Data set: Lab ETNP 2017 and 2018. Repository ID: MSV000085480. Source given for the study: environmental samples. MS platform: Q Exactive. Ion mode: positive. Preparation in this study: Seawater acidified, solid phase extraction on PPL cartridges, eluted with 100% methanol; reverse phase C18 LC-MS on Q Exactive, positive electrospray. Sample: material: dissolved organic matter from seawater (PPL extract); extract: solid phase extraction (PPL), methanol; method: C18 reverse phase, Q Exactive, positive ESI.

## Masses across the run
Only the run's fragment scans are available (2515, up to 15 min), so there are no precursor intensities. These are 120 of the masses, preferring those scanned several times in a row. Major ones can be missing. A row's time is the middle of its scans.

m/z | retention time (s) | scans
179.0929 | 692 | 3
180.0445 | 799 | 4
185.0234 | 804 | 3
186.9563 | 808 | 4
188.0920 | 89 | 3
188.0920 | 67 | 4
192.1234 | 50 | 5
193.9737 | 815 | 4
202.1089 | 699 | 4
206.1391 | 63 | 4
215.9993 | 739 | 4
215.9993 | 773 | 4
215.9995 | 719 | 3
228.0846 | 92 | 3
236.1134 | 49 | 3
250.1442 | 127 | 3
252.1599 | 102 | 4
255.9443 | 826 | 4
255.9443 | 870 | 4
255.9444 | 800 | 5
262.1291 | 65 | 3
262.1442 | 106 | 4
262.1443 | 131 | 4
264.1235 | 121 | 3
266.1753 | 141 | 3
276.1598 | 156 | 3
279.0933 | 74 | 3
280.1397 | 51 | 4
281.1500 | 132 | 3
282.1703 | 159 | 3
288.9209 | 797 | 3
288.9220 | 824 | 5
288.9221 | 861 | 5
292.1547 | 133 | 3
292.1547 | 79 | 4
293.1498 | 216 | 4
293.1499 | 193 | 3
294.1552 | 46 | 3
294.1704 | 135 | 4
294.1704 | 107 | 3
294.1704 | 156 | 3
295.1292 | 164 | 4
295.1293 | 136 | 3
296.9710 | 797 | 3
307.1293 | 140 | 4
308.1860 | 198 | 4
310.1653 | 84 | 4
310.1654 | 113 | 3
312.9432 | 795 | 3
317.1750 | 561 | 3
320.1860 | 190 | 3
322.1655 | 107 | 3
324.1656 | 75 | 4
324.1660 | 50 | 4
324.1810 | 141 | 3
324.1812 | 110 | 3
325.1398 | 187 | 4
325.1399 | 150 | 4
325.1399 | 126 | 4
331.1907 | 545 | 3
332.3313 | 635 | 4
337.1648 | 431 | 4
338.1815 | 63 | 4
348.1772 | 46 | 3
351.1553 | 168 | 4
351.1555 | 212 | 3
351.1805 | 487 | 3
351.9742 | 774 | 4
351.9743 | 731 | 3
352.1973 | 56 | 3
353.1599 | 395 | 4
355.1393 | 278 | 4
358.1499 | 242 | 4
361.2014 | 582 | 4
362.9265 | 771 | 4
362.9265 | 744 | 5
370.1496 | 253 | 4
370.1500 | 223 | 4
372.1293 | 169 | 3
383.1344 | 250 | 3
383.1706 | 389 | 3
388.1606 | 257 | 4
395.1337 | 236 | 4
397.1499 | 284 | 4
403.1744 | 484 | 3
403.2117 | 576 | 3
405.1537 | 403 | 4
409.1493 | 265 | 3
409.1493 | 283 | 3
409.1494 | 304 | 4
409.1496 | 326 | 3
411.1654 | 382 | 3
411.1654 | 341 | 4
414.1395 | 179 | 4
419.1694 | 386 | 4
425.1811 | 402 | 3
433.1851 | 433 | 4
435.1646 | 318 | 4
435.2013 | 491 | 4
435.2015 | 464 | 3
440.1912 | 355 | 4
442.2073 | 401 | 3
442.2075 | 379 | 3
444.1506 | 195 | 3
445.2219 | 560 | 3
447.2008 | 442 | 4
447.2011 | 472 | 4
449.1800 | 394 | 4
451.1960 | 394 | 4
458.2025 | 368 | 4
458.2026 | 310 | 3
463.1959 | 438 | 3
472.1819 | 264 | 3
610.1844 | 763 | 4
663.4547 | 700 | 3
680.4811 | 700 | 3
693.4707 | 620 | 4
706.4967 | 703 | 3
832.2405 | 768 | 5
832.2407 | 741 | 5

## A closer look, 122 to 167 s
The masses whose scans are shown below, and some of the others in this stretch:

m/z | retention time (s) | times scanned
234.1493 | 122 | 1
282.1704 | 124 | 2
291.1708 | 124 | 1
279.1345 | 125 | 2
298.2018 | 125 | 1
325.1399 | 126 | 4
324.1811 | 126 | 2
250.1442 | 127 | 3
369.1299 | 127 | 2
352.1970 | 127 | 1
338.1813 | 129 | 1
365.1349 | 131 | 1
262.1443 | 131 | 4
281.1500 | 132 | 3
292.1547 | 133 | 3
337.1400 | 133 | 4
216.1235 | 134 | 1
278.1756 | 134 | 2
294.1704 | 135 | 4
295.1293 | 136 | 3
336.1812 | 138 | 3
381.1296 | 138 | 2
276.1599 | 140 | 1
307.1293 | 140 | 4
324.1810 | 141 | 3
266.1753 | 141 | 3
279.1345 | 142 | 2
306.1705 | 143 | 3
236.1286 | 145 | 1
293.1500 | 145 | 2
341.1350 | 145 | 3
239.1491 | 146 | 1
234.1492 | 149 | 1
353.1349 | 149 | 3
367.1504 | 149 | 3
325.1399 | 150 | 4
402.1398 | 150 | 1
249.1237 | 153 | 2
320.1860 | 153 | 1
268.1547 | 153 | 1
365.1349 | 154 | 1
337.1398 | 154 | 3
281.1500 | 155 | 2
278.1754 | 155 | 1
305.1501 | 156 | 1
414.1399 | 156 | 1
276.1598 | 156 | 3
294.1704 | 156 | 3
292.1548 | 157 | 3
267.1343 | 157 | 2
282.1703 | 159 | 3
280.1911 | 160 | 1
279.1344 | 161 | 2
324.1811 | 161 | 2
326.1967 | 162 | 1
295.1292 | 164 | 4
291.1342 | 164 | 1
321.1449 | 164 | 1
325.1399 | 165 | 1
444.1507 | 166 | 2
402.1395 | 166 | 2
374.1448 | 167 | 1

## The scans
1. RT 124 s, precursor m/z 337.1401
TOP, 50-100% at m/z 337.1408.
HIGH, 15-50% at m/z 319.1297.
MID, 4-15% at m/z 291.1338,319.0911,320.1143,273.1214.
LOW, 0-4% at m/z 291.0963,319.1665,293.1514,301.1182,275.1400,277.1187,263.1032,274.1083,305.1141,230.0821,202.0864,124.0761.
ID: Tentative composition C16H21N2O6+.
Peaks: 124.0761: C7H10NO+; 202.0864: C12H12NO2+; 230.0821: C13H12NO3+; 263.1032: C13H15N2O4+; 273.1214: C12H19NO6+•; 274.1083: C15H16NO4+; 275.1400: C15H19N2O3+; 277.1187: C14H17N2O4+; 291.1338: C15H19N2O4+; 301.1182: C16H17N2O4+; 305.1141: C15H17N2O5+; 319.1297: C16H19N2O5+; 320.1143: C16H18NO6+; 337.1408: precursor

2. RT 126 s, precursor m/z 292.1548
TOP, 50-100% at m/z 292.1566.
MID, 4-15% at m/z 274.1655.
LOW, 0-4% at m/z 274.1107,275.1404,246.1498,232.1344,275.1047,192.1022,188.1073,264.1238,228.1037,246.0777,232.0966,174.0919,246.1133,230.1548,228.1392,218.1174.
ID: Precursor loses C2H4 to 264.1238, CH2O2 to 246.1498, C2H6O to 246.1133, C2H4O2 to 232.1344.

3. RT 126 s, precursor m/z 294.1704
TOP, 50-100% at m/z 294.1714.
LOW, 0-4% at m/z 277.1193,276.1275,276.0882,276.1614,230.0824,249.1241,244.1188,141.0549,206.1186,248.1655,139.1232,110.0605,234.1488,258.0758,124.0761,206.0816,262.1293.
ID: Tentative composition C16H24NO4+.

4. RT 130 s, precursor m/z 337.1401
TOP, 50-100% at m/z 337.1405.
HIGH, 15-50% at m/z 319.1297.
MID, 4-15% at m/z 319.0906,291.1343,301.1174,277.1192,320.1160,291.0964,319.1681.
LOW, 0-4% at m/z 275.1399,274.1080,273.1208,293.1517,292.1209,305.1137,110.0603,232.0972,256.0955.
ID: Tentative composition C16H21N2O6+.
Peaks: 110.0603: C6H8NO+; 232.0972: C13H14NO3+; 273.1208: C12H19NO6+•; 274.1080: C15H16NO4+; 275.1399: C15H19N2O3+; 277.1192: C14H17N2O4+; 291.1343: C15H19N2O4+; 305.1137: C15H17N2O5+; 319.1297: C16H19N2O5+; 337.1405: precursor

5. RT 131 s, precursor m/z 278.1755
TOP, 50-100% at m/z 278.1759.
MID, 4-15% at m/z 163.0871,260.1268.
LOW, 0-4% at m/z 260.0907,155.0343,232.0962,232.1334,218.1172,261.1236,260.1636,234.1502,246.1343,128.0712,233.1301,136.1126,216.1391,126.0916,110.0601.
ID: Tentative composition C16H24NO3+.

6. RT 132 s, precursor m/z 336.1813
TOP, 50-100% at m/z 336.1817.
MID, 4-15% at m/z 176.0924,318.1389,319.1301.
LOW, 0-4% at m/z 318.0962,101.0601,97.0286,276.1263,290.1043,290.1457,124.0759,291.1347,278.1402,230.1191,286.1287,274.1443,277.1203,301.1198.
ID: Tentative composition C18H26NO5+. This scan alone may not settle the call.

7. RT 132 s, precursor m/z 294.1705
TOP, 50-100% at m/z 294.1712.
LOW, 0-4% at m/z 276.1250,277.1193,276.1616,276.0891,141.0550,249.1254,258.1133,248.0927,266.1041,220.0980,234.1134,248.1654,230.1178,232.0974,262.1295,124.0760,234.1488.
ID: Tentative composition C16H24NO4+.

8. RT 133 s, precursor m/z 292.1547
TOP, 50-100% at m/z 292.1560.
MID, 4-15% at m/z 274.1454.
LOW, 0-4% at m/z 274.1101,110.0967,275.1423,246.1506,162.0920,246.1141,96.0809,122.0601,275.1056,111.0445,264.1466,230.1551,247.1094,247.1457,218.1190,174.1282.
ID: The ion is C16H22NO4+.
Peaks: 96.0809: C6H10N+; 110.0967: C7H12N+; 111.0445: C6H7O2+; 122.0601: C7H8NO+; 162.0920: C10H12NO+; 174.1282: C12H16N+; 230.1551: C15H20NO+; 292.1560: precursor

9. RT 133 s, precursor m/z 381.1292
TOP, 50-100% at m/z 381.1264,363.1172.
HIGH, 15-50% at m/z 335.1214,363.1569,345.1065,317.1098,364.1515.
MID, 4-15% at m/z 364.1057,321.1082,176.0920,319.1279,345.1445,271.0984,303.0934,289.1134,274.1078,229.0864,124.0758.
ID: Precursor loses C2H4O2 to 321.1082. Low-mass fragments fit 124.0758 C7H10NO+.

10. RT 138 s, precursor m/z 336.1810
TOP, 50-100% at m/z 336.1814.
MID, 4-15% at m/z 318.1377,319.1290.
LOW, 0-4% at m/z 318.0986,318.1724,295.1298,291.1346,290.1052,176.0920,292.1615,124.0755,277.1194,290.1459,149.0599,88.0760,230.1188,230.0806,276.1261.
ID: Tentative composition C18H26NO5+. This scan alone may not settle the call.

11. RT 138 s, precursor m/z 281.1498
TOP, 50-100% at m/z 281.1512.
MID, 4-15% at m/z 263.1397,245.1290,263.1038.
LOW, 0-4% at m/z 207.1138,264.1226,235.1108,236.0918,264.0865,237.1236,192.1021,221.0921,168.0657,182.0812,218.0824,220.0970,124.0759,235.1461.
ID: The ion is C14H21N2O4+. This scan alone may not settle the call.
Peaks: 124.0759: C7H10NO+; 168.0657: C8H10NO3+; 182.0812: C9H12NO3+; 192.1021: C11H14NO2+; 207.1138: C11H15N2O2+; 218.0824: C12H12NO3+; 220.0970: C12H14NO3+; 221.0921: C11H13N2O3+; 236.0918: C12H14NO4+; 237.1236: C12H17N2O3+; 245.1290: C14H17N2O2+; 263.1397: C14H19N2O3+; 264.1226: C14H18NO4+; 281.1512: precursor

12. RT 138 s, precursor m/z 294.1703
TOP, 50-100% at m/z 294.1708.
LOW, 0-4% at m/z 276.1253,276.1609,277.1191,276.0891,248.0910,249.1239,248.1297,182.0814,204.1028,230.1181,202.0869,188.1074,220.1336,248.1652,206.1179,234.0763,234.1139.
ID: Tentative composition C16H24NO4+.

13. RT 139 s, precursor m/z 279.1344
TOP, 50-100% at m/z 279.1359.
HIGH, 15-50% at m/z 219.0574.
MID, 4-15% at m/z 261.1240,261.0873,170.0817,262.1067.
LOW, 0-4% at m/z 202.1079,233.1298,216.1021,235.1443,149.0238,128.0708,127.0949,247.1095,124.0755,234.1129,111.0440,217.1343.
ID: The ion is C14H19N2O4+. This scan alone may not settle the call.
Peaks: 111.0440: C6H7O2+; 124.0755: C7H10NO+; 128.0708: C6H10NO2+; 149.0238: C8H5O3+; 170.0817: C8H12NO3+; 202.1079: C9H16NO4+; 216.1021: C13H14NO2+; 217.1343: C13H17N2O+; 233.1298: C13H17N2O2+; 234.1129: C13H16NO3+; 235.1443: C13H19N2O2+; 261.1240: C14H17N2O3+; 279.1359: precursor

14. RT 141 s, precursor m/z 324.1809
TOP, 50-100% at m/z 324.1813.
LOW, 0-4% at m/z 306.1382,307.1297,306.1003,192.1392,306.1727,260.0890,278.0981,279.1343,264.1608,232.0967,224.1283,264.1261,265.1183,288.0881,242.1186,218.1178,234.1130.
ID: Tentative composition C17H26NO5+.

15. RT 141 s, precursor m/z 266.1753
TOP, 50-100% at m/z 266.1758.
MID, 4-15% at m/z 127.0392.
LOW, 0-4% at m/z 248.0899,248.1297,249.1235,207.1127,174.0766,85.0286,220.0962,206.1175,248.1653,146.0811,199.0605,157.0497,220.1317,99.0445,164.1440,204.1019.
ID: Tentative composition C15H24NO3+. This scan alone may not settle the call.

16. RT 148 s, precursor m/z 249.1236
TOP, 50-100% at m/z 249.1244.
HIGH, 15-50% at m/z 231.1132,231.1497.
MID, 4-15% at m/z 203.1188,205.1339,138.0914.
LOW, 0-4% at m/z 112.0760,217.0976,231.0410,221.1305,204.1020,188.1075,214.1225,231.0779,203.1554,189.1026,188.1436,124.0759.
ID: Tentative composition C13H17N2O3+.
Peaks: 112.0760: C6H10NO+; 124.0759: C7H10NO+; 138.0914: C8H12NO+; 188.1075: C12H14NO+; 189.1026: C11H13N2O+; 203.1188: C12H15N2O+; 204.1020: C12H14NO2+; 205.1339: C12H17N2O+; 217.0976: C12H13N2O2+; 231.1132: C13H15N2O2+; 249.1244: precursor

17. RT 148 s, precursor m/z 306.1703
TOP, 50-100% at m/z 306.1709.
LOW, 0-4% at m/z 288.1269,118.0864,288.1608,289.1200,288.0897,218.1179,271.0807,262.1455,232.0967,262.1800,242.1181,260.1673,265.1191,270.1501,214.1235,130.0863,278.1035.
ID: The ion is C17H24NO4+.

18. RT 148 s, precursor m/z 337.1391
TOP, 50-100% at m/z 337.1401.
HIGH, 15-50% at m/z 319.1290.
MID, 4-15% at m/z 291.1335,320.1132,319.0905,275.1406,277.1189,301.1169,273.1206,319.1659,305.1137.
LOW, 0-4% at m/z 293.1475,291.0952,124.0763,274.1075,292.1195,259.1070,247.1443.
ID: Tentative composition C16H21N2O6+.
Peaks: 124.0763: C7H10NO+; 247.1443: C14H19N2O2+; 273.1206: C12H19NO6+•; 274.1075: C15H16NO4+; 277.1189: C14H17N2O4+; 291.1335: C15H19N2O4+; 305.1137: C15H17N2O5+; 319.1290: C16H19N2O5+; 320.1132: C16H18NO6+; 337.1401: precursor

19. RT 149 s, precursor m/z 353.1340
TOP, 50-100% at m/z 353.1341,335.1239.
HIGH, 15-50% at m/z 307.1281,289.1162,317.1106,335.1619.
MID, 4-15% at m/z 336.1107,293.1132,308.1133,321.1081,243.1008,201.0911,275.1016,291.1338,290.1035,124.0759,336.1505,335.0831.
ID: Tentative composition C16H21N2O7+.
Peaks: 124.0759: C7H10NO+; 201.0911: C13H13O2+; 289.1162: C12H19NO7+•; 290.1035: C15H16NO5+; 291.1338: C15H19N2O4+; 293.1132: C14H17N2O5+; 308.1133: C15H18NO6+; 321.1081: C15H17N2O6+; 335.1239: C16H19N2O6+; 353.1341: precursor

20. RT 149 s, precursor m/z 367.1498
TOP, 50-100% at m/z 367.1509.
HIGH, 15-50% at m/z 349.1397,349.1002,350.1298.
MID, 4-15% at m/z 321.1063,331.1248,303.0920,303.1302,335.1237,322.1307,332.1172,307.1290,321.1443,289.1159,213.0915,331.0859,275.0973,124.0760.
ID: The ion is C17H23N2O7+. This scan alone may not settle the call.
Peaks: 124.0760: C7H10NO+; 213.0915: C14H13O2+; 289.1159: C12H19NO7+•; 307.1290: C15H19N2O5+; 321.1443: C16H21N2O5+; 335.1237: C16H19N2O6+; 349.1397: C17H21N2O6+; 367.1509: precursor

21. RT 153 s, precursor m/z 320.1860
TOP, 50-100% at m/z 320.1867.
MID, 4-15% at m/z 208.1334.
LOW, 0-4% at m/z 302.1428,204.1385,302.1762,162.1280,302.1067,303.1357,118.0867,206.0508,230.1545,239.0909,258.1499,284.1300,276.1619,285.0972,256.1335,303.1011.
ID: Tentative composition C18H26NO4+.

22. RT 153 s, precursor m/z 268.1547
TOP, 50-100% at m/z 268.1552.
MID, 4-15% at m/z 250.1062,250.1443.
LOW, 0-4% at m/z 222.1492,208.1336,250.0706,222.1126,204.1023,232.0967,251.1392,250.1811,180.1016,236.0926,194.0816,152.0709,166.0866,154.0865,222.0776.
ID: The ion is C14H22NO4+.
Peaks: 152.0709: C8H10NO2+; 154.0865: C8H12NO2+; 166.0866: C9H12NO2+; 180.1016: C10H14NO2+; 194.0816: C10H12NO3+; 204.1023: C12H14NO2+; 208.1336: C12H18NO2+; 222.1126: C12H16NO3+; 222.1492: C13H20NO2+; 250.1443: C14H20NO3+; 268.1552: precursor

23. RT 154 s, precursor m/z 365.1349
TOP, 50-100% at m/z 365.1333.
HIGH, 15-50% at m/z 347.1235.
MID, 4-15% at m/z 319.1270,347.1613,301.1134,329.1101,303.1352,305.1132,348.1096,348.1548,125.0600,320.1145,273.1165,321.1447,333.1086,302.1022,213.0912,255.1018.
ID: Tentative composition C17H21N2O7+. This scan alone may not settle the call.
Peaks: 125.0600: C7H9O2+; 213.0912: C14H13O2+; 255.1018: C16H15O3+; 302.1022: C16H16NO5+; 303.1352: C16H19N2O4+; 305.1132: C15H17N2O5+; 321.1447: C16H21N2O5+; 333.1086: C16H17N2O6+; 347.1235: C17H19N2O6+; 365.1333: precursor

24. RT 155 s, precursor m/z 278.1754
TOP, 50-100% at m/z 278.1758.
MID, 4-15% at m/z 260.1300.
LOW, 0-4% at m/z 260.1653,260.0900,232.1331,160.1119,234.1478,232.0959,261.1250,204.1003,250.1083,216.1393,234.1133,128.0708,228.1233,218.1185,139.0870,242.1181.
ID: Tentative composition C16H24NO3+.

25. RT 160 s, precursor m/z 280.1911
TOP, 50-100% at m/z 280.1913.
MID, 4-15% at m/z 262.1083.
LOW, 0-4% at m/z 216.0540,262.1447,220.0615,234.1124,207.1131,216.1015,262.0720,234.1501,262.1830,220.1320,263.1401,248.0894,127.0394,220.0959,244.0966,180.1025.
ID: Tentative composition C16H26NO3+. This scan alone may not settle the call.

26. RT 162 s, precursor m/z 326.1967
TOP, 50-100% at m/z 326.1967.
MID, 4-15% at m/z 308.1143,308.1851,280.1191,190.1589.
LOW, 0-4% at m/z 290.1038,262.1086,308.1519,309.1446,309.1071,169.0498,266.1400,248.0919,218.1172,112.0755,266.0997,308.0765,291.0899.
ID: Likely calcium adduct ion: CaC11H32N3O5+.

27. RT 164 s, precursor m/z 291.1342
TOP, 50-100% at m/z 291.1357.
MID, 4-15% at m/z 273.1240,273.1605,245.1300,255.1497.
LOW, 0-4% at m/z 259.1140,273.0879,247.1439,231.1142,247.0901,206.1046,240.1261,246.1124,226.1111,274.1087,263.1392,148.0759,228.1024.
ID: Tentative composition C15H19N2O4+.
Peaks: 148.0759: C9H10NO+; 206.1046: C11H14N2O2+•; 226.1111: C14H14N2O+•; 228.1024: C14H14NO2+; 246.1124: C14H16NO3+; 247.1439: C14H19N2O2+; 263.1392: C14H19N2O3+; 273.1240: C15H17N2O3+; 274.1087: C15H16NO4+; 291.1357: precursor

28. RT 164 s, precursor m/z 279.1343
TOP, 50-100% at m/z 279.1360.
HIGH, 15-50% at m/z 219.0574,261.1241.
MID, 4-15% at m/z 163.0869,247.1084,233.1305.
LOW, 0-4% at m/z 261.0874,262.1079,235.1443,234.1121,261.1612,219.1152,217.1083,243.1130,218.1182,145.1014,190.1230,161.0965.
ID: The ion is C14H19N2O4+.
Peaks: 145.1014: C11H13+; 161.0965: C11H13O+; 163.0869: C9H11N2O+; 190.1230: C12H16NO+; 218.1182: C13H16NO2+; 234.1121: C13H16NO3+; 235.1443: C13H19N2O2+; 243.1130: C14H15N2O2+; 247.1084: C13H15N2O3+; 261.1241: C14H17N2O3+; 262.1079: C14H16NO4+; 279.1360: precursor

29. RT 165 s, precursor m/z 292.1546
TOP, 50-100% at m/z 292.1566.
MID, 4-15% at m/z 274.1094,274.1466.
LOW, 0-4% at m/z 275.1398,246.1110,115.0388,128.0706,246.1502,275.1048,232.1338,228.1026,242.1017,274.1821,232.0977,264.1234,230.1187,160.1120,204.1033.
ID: The ion is C16H22NO4+.
Peaks: 115.0388: C5H7O3+; 128.0706: C6H10NO2+; 160.1120: C11H14N+; 228.1026: C14H14NO2+; 230.1187: C14H16NO2+; 232.0977: C13H14NO3+; 232.1338: C14H18NO2+; 246.1502: C15H20NO2+; 264.1234: C14H18NO4+; 292.1566: precursor
Ranked candidates for C16H21NO4 [M+H]+: 4-cyano-4-(3,4-dimethoxyphenyl)-5-methylhexanoic acid, COc1ccc(C(C#N)(CCC(=O)O)C(C)C)cc1OC (0.19); CCN(CC)c1ccc2c(c1)OC(=O)C(CC(=O)O)C2C (0.05); other (0.76)

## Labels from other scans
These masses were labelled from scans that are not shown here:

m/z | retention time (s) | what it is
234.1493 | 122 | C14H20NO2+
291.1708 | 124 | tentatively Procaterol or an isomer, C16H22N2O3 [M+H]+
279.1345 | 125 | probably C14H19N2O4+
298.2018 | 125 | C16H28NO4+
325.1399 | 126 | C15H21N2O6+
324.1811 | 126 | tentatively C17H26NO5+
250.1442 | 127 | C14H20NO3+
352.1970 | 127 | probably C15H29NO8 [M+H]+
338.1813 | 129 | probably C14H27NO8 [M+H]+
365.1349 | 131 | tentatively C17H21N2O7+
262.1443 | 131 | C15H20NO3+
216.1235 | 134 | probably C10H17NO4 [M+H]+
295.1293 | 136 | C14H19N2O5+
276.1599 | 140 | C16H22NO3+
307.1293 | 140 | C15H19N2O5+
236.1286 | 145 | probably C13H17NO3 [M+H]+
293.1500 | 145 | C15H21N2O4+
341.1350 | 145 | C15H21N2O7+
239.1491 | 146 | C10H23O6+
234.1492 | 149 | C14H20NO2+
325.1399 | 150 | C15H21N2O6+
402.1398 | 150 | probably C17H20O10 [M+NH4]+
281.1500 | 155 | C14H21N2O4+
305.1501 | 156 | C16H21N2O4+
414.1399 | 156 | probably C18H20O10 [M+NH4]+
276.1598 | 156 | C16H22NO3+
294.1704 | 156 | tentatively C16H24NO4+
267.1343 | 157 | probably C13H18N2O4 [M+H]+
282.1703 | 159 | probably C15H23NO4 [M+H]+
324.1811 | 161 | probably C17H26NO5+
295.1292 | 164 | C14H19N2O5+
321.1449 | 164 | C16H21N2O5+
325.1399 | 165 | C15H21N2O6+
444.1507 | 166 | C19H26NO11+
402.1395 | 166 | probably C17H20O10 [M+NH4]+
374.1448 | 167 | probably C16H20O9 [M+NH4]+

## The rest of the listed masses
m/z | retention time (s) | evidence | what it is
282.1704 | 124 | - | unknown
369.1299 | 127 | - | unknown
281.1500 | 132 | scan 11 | probably C14H21N2O4+
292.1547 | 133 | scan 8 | C16H22NO4+
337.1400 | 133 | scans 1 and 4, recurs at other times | tentatively C16H21N2O6+ (perhaps background, or a peak's tail)
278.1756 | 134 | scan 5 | tentatively C16H24NO3+
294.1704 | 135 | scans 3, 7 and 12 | tentatively C16H24NO4+
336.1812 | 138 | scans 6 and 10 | tentatively C18H26NO5+
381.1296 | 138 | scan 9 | unknown
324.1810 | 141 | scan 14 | tentatively C17H26NO5+
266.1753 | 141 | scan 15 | tentatively C15H24NO3+
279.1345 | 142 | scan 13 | probably C14H19N2O4+
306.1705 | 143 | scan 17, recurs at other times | probably C17H24NO4+ (perhaps background, or a peak's tail)
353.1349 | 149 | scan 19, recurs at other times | tentatively C16H21N2O7+ (perhaps background, or a peak's tail)
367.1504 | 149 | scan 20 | probably C17H23N2O7+
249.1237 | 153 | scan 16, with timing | probably [M+H-H2O]+ of the molecule that gives 267.1343 (C13H18N2O4)
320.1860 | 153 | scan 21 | tentatively C18H26NO4+
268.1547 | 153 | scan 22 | C14H22NO4+
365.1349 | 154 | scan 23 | tentatively C17H21N2O7+
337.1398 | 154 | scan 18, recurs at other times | tentatively C16H21N2O6+ (perhaps background, or a peak's tail)
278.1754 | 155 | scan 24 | tentatively C16H24NO3+
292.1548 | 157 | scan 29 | C16H22NO4+
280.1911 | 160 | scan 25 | tentatively C16H26NO3+
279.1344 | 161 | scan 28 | C14H19N2O4+
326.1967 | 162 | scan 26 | probably a calcium adduct ion
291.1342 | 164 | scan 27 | tentatively C15H19N2O4+

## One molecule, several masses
- At 157 s, 2 masses probably come from one molecule, C13H18N2O4: 267.1343 [M+H]+ and 249.1237 [M+H-H2O]+.